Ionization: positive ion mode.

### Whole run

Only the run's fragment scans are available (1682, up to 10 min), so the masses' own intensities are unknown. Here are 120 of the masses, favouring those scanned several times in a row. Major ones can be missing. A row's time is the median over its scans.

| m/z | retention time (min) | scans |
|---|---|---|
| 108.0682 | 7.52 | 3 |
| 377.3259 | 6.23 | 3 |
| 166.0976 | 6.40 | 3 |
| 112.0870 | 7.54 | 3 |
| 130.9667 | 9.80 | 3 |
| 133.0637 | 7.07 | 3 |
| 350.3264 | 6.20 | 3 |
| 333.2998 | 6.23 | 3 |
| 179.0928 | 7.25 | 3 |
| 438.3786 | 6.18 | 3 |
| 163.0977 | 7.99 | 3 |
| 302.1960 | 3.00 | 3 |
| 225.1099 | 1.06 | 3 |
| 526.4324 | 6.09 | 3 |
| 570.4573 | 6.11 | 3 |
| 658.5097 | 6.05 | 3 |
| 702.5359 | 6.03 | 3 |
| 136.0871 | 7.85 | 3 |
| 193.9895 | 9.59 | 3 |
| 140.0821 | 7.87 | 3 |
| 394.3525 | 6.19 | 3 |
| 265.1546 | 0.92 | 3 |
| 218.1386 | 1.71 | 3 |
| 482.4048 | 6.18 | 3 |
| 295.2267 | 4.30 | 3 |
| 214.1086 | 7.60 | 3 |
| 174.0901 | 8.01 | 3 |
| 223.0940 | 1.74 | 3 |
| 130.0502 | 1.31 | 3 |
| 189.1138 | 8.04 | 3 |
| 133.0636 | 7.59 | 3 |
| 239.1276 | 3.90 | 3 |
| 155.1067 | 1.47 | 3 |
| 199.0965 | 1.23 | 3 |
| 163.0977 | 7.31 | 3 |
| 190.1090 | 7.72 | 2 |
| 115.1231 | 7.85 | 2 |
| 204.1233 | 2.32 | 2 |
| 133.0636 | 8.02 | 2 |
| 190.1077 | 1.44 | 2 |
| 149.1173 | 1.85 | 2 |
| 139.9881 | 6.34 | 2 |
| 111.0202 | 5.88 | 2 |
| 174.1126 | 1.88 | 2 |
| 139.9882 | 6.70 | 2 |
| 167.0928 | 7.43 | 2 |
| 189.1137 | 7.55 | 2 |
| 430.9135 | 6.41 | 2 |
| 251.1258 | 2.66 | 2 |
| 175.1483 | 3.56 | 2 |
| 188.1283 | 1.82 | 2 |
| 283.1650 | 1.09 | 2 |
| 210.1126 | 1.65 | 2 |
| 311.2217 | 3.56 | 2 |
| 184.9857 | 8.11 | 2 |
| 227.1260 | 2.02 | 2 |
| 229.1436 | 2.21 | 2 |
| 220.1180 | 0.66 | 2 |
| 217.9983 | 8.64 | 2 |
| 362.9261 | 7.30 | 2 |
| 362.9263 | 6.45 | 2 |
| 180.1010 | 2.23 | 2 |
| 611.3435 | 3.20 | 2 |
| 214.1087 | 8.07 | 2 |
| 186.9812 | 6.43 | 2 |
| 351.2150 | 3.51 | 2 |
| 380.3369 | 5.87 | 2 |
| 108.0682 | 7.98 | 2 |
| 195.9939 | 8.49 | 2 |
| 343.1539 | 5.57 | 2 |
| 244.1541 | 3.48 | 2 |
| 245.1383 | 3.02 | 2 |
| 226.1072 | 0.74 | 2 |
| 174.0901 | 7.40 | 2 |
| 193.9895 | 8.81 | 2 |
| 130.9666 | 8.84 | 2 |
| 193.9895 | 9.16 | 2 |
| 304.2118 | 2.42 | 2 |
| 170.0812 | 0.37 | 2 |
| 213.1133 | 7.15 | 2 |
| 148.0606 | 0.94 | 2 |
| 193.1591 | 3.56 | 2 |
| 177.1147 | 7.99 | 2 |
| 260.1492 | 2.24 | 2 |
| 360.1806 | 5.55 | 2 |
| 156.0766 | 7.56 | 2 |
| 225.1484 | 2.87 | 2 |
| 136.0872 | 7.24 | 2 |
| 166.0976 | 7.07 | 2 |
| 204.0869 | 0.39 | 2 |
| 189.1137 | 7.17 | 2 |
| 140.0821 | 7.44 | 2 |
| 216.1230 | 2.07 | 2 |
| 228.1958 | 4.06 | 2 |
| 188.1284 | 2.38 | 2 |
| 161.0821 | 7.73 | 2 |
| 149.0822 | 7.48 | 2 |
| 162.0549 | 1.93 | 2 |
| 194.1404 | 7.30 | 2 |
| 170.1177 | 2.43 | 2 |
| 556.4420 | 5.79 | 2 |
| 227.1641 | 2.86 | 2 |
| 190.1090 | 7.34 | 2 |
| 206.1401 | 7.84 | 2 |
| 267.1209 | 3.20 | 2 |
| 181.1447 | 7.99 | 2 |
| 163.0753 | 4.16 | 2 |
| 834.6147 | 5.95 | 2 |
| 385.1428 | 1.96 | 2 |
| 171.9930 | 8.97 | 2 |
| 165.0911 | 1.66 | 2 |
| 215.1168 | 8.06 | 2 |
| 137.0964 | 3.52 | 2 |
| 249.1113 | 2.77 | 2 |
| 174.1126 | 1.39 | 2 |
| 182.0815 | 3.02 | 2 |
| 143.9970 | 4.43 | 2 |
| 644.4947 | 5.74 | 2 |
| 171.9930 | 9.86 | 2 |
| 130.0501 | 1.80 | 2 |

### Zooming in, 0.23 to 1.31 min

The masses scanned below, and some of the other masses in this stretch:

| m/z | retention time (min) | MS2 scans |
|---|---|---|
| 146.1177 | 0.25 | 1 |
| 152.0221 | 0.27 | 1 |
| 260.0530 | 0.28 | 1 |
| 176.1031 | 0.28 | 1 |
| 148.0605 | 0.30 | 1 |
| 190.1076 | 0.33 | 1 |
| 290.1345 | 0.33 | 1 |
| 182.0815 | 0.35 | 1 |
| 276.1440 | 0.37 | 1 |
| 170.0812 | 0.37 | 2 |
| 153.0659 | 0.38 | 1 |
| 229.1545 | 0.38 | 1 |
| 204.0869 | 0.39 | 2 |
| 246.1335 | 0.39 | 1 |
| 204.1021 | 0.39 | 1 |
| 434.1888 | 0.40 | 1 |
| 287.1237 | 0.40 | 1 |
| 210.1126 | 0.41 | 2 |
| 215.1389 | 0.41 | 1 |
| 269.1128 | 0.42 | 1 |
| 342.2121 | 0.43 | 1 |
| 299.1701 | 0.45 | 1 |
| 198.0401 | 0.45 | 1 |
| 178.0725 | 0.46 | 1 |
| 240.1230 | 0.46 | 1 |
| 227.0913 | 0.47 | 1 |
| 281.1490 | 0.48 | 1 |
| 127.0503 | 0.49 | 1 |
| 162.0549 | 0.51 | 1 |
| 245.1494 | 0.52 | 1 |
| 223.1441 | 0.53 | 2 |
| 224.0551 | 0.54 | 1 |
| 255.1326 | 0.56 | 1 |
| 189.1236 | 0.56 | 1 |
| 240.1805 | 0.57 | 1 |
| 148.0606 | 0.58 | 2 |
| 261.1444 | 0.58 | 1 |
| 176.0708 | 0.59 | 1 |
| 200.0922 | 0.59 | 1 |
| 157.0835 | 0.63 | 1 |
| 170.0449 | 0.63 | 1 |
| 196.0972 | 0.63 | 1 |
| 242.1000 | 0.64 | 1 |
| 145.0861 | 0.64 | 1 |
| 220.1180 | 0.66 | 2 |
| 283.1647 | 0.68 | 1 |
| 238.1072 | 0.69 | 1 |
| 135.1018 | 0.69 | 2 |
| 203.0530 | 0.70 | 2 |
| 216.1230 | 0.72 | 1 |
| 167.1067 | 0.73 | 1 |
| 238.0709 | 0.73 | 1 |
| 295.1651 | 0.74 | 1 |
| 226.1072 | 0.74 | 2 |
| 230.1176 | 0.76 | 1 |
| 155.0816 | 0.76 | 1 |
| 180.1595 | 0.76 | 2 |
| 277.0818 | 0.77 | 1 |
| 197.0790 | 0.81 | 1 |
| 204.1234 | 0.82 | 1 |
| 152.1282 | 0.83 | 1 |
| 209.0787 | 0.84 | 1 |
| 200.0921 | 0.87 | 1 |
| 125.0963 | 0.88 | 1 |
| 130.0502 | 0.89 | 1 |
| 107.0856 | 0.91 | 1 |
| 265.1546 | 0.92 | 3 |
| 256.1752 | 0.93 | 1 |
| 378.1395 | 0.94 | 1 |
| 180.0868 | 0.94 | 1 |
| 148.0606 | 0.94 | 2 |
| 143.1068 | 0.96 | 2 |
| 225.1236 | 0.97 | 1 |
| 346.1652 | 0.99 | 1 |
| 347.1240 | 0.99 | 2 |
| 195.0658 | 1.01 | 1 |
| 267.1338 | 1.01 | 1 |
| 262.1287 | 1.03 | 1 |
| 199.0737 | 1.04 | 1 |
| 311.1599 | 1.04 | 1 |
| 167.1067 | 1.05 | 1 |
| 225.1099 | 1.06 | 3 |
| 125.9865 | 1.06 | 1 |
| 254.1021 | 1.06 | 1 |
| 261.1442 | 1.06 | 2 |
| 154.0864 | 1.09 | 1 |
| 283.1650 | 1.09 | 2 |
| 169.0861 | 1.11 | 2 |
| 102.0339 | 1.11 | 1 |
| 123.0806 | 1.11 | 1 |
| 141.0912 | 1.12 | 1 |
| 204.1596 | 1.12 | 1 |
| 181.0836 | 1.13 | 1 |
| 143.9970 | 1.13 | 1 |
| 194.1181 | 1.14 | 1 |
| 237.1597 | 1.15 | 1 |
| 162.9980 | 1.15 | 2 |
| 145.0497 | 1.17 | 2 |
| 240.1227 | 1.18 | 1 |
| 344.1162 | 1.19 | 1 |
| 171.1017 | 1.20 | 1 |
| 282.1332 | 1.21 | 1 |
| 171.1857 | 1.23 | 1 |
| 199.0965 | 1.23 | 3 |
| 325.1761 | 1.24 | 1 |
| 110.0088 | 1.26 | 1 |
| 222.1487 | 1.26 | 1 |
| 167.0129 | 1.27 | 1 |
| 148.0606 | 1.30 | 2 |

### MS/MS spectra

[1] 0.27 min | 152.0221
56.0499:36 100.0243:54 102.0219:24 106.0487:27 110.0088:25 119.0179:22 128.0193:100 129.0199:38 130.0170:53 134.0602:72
No annotation.

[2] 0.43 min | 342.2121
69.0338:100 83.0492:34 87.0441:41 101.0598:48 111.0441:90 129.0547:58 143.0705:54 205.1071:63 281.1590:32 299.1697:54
By mass alone: 129.0547 C6H9O3+, 111.0441 C6H7O2+, 101.0598 C5H9O2+, 87.0441 C4H7O2+, 69.0338 C4H5O+. Ranked ion formulas (unconfirmed): C14H32NO8+, score 0.86.

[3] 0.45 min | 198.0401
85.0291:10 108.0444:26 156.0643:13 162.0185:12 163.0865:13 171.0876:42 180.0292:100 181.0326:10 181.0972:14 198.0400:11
Precursor loses H2O to 180.0292, 2 H2O to 162.0185. Best ion formula, uncertain: C8H8NO5+.
Ranked candidates for C8H7NO5 [M+H]+: Ichiba acid, Cc1ncc(C(=O)O)c(C(=O)O)c1O 14% | something else 86%

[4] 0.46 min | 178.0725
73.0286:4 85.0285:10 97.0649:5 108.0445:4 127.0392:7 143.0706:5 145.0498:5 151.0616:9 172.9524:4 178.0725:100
Precursor loses HCN to 151.0616. By mass alone: 151.0616 C6H7N4O+, 145.0498 C6H9O4+, 97.0649 C6H9O+, 85.0285 C4H5O2+, 73.0286 C3H5O2+.

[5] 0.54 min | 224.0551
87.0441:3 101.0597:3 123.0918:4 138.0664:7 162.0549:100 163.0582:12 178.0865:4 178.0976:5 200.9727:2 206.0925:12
Likely formula C10H9NO5 ([M+H]+, ion C10H10NO5+). This scan alone may not settle the call.
Ranked candidates for C10H9NO5 [M+H]+: 2,3-dihydro-3,5-dihydroxy-2-oxo-3-indoleacetic acid, O=C(O)CC1(O)C(=O)Nc2ccc(O)cc21 36% | CC1(OC(=O)O)CC2=CC(=O)C(=O)C=C2N1 4% | 4,6-dihydroxy-2-oxo-1,3-dihydroquinoline-4-carboxylic acid, O=C1CC(O)(C(=O)O)c2cc(O)ccc2N1 3% | something else 57%

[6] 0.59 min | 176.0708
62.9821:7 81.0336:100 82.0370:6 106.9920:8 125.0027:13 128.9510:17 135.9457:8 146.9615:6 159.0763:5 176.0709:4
Best ion formula, uncertain: C10H10NO2+.

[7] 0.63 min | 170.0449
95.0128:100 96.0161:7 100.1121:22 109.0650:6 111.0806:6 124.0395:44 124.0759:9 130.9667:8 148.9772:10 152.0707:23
Precursor loses CH2O2 to 124.0395, C2H5NO2 to 95.0128. [M+H]+ of C7H7NO4; best candidate, uncertain: N-(2-furoyl)glycine, O=C(O)CNC(=O)c1ccco1.
Ranked candidates for C7H7NO4 [M+H]+: N-(2-furoyl)glycine, O=C(O)CNC(=O)c1ccco1 55% | something else 45%

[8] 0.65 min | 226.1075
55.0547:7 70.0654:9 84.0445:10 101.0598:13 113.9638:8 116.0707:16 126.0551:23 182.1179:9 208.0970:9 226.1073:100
Ion formula C11H16NO4+; adduct and structure open.

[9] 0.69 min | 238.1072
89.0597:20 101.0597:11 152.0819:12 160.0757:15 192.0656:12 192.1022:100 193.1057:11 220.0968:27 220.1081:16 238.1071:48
Likely formula C12H15NO4 ([M+H]+, ion C12H16NO4+).
Ranked candidates for C12H15NO4 [M+H]+: Salsoline-1-carboxylate, COc1cc2c(cc1O)CCNC2(C)C(=O)O 33% | COc1cc2c(cc1OC)CC(C(=O)O)NC2 9% | CC1OC(=O)Cn2c(C=O)ccc2C(O)C1C 6% | 6,7-dimethoxy-1,2,3,4-tetrahydroquinoline-3-carboxylic acid, COc1cc2c(cc1OC)NCC(C(=O)O)C2 3% | something else 49%

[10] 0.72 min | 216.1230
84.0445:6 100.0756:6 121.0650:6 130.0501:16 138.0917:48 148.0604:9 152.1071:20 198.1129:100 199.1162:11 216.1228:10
Likely formula C10H17NO4 ([M+H]+, ion C10H18NO4+).

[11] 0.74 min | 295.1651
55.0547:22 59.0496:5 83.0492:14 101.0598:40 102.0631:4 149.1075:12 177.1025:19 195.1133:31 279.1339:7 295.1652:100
Ion formula C15H23N2O4+; adduct and structure open.

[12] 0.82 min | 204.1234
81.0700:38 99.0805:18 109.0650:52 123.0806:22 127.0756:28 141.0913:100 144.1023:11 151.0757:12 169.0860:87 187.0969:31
Ion formula C9H18NO4+; adduct and structure open.

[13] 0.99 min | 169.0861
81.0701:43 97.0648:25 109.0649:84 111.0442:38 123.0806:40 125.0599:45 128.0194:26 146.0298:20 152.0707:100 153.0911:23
Precursor loses CH2O2 to 123.0806, C2H4O2 to 109.0649. Likely formula C9H12O3 ([M+H]+, ion C9H13O3+).

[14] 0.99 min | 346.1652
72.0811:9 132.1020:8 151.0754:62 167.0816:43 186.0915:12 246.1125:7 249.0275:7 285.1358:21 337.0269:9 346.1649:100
Best ion formula, uncertain: C19H24NO5+.
Ranked candidates: CCOc1ccc(OCC(=O)NCc2ccc(OC)c(OC)c2)cc1 as [M+H]+ 11% | COc1ccc(OC)c(CC(=O)NCc2ccc(OC)c(OC)c2)c1 as [M+H]+ 4% | Deoxysappanone B Trimethyl Ether, COc1ccc2c(c1)OCC(Cc1ccc(OC)c(OC)c1)C2=O as [M+NH4]+ 3% | something else 82%

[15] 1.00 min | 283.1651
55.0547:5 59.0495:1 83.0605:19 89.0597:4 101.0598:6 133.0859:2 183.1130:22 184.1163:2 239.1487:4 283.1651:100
Best ion formula, uncertain: C14H23N2O4+.
Ranked candidates for C14H23N2O4 [M]+: Cc1n(CCCCC(=O)O)cc[n+]1CCCCC(=O)O (in silico) 16% | something else 84%

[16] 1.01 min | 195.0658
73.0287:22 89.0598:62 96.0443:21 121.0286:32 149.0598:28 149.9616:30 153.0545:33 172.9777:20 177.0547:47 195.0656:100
Precursor loses H2O to 177.0547, C2H2O to 153.0545, CH2O2 to 149.0598. By mass alone: 153.0545 C8H9O3+, 89.0598 C4H9O2+, 73.0287 C3H5O2+. Often a marker: 89.0598 (polyethylene glycol unit); isomers are possible.

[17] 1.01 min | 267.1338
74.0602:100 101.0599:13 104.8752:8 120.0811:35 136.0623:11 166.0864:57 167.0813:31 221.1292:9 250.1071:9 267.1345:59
Tentatively H-Thr-Phe-OH, CC(O)C(N)C(=O)NC(Cc1ccccc1)C(=O)O or a related isomer (C13H18N2O4, [M+H]+). Likely class: Carboxylic acids and derivatives.

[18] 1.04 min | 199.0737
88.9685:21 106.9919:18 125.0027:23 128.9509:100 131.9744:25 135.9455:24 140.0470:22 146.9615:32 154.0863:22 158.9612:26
Probably not a sample metabolite as such: calcium adduct ion, CaC5H16N2O2Na+.

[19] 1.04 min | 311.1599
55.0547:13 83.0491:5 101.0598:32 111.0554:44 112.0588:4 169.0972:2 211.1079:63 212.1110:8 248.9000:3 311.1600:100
Best ion formula, uncertain: C15H23N2O5+. This scan alone may not settle the call.

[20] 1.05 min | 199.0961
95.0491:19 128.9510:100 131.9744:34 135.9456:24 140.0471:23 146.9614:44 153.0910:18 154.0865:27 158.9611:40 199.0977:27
Precursor loses CH2O2 to 153.0910. Ion formula C10H15O4+; adduct and structure open. This scan alone may not settle the call. Much of the strong signal is not assigned to this ion.

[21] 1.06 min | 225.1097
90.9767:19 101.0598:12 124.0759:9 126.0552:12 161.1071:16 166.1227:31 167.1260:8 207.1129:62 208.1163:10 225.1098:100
Best ion formula, uncertain: C10H18NaO4+. This scan alone may not settle the call.

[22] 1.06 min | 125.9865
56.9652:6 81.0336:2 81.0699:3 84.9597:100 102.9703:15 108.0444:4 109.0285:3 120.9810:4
Probably not a sample metabolite as such: calcium adduct ion, CaC3H4NO2+.

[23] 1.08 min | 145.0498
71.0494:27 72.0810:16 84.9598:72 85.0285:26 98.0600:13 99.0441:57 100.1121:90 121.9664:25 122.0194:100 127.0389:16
Precursor loses H2O to 127.0389, CH2O2 to 99.0441, C2H4O2 to 85.0285, C2H2O3 to 71.0494. Ion formula C6H9O4+; adduct and structure open. Much of the strong signal is not assigned to this ion.

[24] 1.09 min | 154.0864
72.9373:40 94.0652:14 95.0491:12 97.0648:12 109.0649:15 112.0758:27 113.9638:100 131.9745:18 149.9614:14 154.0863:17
Precursor loses C2H2O to 112.0758, CH3NO to 109.0649, C2H4O2 to 94.0652. Best ion formula, uncertain: C8H12NO2+. Much of the strong signal is not assigned to this ion.

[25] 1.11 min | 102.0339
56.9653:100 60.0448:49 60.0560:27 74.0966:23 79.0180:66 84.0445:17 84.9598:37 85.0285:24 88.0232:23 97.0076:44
No annotation.

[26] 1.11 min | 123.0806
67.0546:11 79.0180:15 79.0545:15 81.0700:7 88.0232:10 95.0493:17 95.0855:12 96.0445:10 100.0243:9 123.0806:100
Precursor loses CO to 95.0855, C2H4 to 95.0493, C2H2O to 81.0700. Likely formula C8H10O ([M+H]+, ion C8H11O+).
Ranked candidates for C8H10O [M+H]+: 1-Phenylethanol, CC(O)c1ccccc1 12% | 2-Phenylethanol, OCCc1ccccc1 5% | 2-Methylbenzyl alcohol, Cc1ccccc1CO 5% | something else 78%

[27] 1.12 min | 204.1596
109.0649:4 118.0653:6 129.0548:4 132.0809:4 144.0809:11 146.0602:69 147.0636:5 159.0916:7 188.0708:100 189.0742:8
Ion formula C10H22NO3+; adduct and structure open. This scan alone may not settle the call. Much of the strong signal is not assigned to this ion.

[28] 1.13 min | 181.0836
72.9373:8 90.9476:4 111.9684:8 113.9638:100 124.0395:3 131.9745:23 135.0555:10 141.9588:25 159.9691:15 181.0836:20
Ion formula C8H14NaO3+; adduct and structure open. This ion alone may not settle the call. Much of the strong signal is not assigned to this ion.

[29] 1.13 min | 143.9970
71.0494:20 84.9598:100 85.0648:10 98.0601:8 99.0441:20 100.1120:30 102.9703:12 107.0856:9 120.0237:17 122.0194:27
Unknown.

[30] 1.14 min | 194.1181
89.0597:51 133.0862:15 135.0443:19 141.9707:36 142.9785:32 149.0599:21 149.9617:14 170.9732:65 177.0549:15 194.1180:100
Precursor loses C2H7N to 149.0599, C3H9N to 135.0443. Best ion formula, uncertain: C11H16NO2+. This scan alone may not settle the call.

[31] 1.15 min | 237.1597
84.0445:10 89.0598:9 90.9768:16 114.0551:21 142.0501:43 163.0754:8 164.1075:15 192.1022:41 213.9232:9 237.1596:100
Precursor loses C2H7N to 192.1022. Best ion formula, uncertain: C13H21N2O2+. This scan alone may not settle the call.

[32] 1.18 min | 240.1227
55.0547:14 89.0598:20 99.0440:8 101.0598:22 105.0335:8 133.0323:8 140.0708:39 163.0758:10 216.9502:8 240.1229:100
Best ion formula, uncertain: C12H18NO4+.

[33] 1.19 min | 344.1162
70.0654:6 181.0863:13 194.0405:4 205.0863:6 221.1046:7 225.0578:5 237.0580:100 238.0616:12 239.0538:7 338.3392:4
Best ion formula, uncertain: C16H18N5O2S+. This scan alone may not settle the call.

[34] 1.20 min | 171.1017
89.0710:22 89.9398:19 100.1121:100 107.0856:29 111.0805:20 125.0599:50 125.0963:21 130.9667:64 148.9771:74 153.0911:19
Precursor loses CH2O2 to 125.0963, C2H6O to 125.0599, C2H4O2 to 111.0805, CH2O2 + H2O to 107.0856. Likely formula C9H14O3 ([M+H]+, ion C9H15O3+). Much of the strong signal is not assigned to this ion.

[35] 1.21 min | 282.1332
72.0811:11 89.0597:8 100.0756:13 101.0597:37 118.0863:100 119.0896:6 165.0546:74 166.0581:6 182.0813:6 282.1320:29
Best ion formula, uncertain: C14H20NO5+.

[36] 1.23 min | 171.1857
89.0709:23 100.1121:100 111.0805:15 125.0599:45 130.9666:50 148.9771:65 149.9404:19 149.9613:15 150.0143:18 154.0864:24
Likely formula C10H22N2 ([M+H]+, ion C10H23N2+). Much of the strong signal is not assigned to this ion.

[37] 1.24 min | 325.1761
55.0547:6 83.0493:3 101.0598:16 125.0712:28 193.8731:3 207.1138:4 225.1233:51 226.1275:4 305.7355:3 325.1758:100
Likely formula C16H24N2O5 ([M+H]+, ion C16H25N2O5+). This scan alone may not settle the call.

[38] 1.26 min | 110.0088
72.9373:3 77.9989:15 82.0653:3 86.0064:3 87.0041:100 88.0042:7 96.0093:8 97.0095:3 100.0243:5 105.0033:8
Probably not a sample metabolite as such: magnesium adduct ion, MgC3H4NO2+.

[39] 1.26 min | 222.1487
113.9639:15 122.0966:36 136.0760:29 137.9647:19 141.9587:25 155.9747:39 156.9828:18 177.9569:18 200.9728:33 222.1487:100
Ion formula C13H20NO2+; adduct and structure open.

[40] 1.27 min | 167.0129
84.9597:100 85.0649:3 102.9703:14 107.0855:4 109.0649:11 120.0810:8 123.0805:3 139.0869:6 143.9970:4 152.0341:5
Probably not a sample metabolite as such: calcium adduct ion, CaC5H7N2O2+.

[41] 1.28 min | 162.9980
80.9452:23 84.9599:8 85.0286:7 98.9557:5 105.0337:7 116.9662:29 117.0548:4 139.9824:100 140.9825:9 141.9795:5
Reads as inorganic or metal-containing ion.

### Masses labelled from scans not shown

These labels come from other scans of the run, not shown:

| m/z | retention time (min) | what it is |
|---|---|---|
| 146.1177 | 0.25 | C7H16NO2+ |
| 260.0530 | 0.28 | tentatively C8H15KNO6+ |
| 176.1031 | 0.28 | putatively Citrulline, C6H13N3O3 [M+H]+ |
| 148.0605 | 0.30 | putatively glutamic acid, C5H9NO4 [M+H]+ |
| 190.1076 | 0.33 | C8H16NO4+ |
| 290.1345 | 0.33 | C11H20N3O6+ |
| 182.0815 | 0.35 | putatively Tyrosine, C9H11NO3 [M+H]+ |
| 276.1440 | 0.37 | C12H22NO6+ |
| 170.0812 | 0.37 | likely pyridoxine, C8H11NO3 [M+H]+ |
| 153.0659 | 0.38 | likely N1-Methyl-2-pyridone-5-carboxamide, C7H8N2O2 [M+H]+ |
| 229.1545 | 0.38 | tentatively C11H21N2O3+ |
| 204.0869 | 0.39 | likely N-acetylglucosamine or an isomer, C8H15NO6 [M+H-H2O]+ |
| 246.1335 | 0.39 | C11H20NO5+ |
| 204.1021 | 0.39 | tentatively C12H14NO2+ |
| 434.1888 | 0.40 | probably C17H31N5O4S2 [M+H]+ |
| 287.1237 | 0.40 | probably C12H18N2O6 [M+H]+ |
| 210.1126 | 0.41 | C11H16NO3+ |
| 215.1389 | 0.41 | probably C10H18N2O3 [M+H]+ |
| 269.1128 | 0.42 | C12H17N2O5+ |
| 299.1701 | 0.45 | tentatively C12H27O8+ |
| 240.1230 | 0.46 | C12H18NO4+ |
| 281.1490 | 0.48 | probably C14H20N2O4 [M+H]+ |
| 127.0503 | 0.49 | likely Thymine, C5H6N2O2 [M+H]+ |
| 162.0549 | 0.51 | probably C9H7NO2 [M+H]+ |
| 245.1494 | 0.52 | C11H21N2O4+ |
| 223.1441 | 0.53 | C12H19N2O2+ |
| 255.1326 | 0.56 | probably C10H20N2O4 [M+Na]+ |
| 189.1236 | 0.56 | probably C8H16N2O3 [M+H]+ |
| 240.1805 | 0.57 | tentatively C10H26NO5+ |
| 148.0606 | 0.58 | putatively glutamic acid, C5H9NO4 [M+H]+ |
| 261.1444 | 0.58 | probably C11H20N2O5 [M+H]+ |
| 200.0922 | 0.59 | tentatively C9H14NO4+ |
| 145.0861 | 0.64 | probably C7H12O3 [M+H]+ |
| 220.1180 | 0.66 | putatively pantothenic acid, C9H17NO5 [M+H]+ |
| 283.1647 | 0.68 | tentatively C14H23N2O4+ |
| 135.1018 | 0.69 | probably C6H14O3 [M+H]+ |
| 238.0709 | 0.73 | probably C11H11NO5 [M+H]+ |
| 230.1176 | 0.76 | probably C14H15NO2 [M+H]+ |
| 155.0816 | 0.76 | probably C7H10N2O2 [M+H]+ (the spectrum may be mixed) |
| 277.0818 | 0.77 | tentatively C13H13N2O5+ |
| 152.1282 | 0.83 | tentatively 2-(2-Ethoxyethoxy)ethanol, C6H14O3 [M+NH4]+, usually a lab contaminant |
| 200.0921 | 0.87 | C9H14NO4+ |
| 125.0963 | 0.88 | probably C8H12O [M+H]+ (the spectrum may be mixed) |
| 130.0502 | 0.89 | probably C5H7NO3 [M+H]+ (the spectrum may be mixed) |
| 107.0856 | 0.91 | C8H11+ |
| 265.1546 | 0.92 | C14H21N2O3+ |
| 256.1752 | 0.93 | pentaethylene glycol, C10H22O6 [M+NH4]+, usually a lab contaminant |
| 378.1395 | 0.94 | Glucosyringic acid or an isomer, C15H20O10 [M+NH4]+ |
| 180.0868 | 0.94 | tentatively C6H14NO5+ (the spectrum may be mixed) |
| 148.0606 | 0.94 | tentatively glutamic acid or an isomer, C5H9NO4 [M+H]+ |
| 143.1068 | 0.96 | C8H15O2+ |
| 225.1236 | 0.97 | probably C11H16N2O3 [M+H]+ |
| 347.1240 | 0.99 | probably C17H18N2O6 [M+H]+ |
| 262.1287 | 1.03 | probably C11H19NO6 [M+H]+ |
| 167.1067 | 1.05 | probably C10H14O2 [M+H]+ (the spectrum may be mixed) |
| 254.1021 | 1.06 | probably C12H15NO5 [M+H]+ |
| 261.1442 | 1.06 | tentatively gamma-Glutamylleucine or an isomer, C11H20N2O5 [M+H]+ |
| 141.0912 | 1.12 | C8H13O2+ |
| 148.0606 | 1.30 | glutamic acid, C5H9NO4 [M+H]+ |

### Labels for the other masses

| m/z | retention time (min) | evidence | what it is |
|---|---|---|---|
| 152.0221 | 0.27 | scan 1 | unknown |
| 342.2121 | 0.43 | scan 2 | unknown |
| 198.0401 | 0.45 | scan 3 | tentatively C8H8NO5+ |
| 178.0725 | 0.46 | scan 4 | unknown |
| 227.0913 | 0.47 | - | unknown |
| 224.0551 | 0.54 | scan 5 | probably C10H9NO5 [M+H]+ |
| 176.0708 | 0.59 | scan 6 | tentatively C10H10NO2+ |
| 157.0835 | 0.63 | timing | probably [M+Na]+ of the molecule that gives 135.1018 (C6H14O3) |
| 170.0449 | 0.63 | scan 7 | tentatively N-(2-furoyl)glycine, C7H7NO4 [M+H]+ |
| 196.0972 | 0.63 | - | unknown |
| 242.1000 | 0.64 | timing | probably [M+Na]+ of the molecule that gives 220.1180 (putatively pantothenic acid) |
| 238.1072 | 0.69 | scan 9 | probably C12H15NO4 [M+H]+ |
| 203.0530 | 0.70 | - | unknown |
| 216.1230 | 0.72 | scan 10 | probably C10H17NO4 [M+H]+ |
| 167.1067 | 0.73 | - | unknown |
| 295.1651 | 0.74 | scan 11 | C15H23N2O4+ |
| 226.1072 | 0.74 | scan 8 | C11H16NO4+ |
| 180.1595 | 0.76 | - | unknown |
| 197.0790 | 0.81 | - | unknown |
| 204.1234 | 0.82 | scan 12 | C9H18NO4+ |
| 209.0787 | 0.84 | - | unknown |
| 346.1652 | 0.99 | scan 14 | tentatively C19H24NO5+ |
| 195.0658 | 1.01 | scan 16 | unknown |
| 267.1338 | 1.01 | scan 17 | tentatively H-Thr-Phe-OH or an isomer, C13H18N2O4 [M+H]+ |
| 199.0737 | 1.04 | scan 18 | probably a calcium adduct ion |
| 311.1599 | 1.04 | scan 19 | tentatively C15H23N2O5+ |
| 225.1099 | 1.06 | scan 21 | tentatively C10H18NaO4+ |
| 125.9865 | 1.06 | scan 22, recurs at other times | probably a calcium adduct ion (perhaps background, or a peak's tail) |
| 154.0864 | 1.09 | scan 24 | tentatively C8H12NO2+ (the spectrum may be mixed) |
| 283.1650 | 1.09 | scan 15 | tentatively C14H23N2O4+ |
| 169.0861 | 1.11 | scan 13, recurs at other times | probably C9H12O3 [M+H]+ (perhaps background, or a peak's tail) |
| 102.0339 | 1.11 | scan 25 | unknown |
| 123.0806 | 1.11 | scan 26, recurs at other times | probably C8H10O [M+H]+ (perhaps background, or a peak's tail) |
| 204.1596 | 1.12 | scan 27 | probably C10H22NO3+ (the spectrum may be mixed) |
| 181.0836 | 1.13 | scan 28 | probably C8H14NaO3+ (the spectrum may be mixed) |
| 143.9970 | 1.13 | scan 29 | unknown |
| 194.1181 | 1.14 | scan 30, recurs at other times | tentatively C11H16NO2+ (perhaps background, or a peak's tail) |
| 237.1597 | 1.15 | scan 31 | tentatively C13H21N2O2+ |
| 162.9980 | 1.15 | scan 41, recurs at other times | probably an inorganic or metal-containing ion (perhaps background, or a peak's tail) |
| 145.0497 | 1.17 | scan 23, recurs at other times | probably C6H9O4+ (the spectrum may be mixed) (perhaps background, or a peak's tail) |
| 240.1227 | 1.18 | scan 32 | tentatively C12H18NO4+ |
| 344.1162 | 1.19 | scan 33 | tentatively C16H18N5O2S+ |
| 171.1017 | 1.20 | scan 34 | probably C9H14O3 [M+H]+ (the spectrum may be mixed) |
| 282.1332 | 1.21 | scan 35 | tentatively C14H20NO5+ |
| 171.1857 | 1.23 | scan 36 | probably C10H22N2 [M+H]+ (the spectrum may be mixed) |
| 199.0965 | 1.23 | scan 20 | probably C10H15O4+ (the spectrum may be mixed) |
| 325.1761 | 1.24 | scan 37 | probably C16H24N2O5 [M+H]+ |
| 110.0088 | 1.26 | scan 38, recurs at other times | probably a magnesium adduct ion (perhaps background, or a peak's tail) |
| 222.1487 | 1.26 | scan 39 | probably C13H20NO2+ |
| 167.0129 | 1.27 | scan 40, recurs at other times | probably a calcium adduct ion (perhaps background, or a peak's tail) |

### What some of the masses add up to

- At 0.66 min, 2 masses probably come from one molecule, putatively pantothenic acid (C9H17NO5): 220.1180 [M+H]+ and 242.1000 [M+Na]+.
- At 0.69 min, 2 masses probably come from one molecule, C6H14O3: 135.1018 [M+H]+ and 157.0835 [M+Na]+.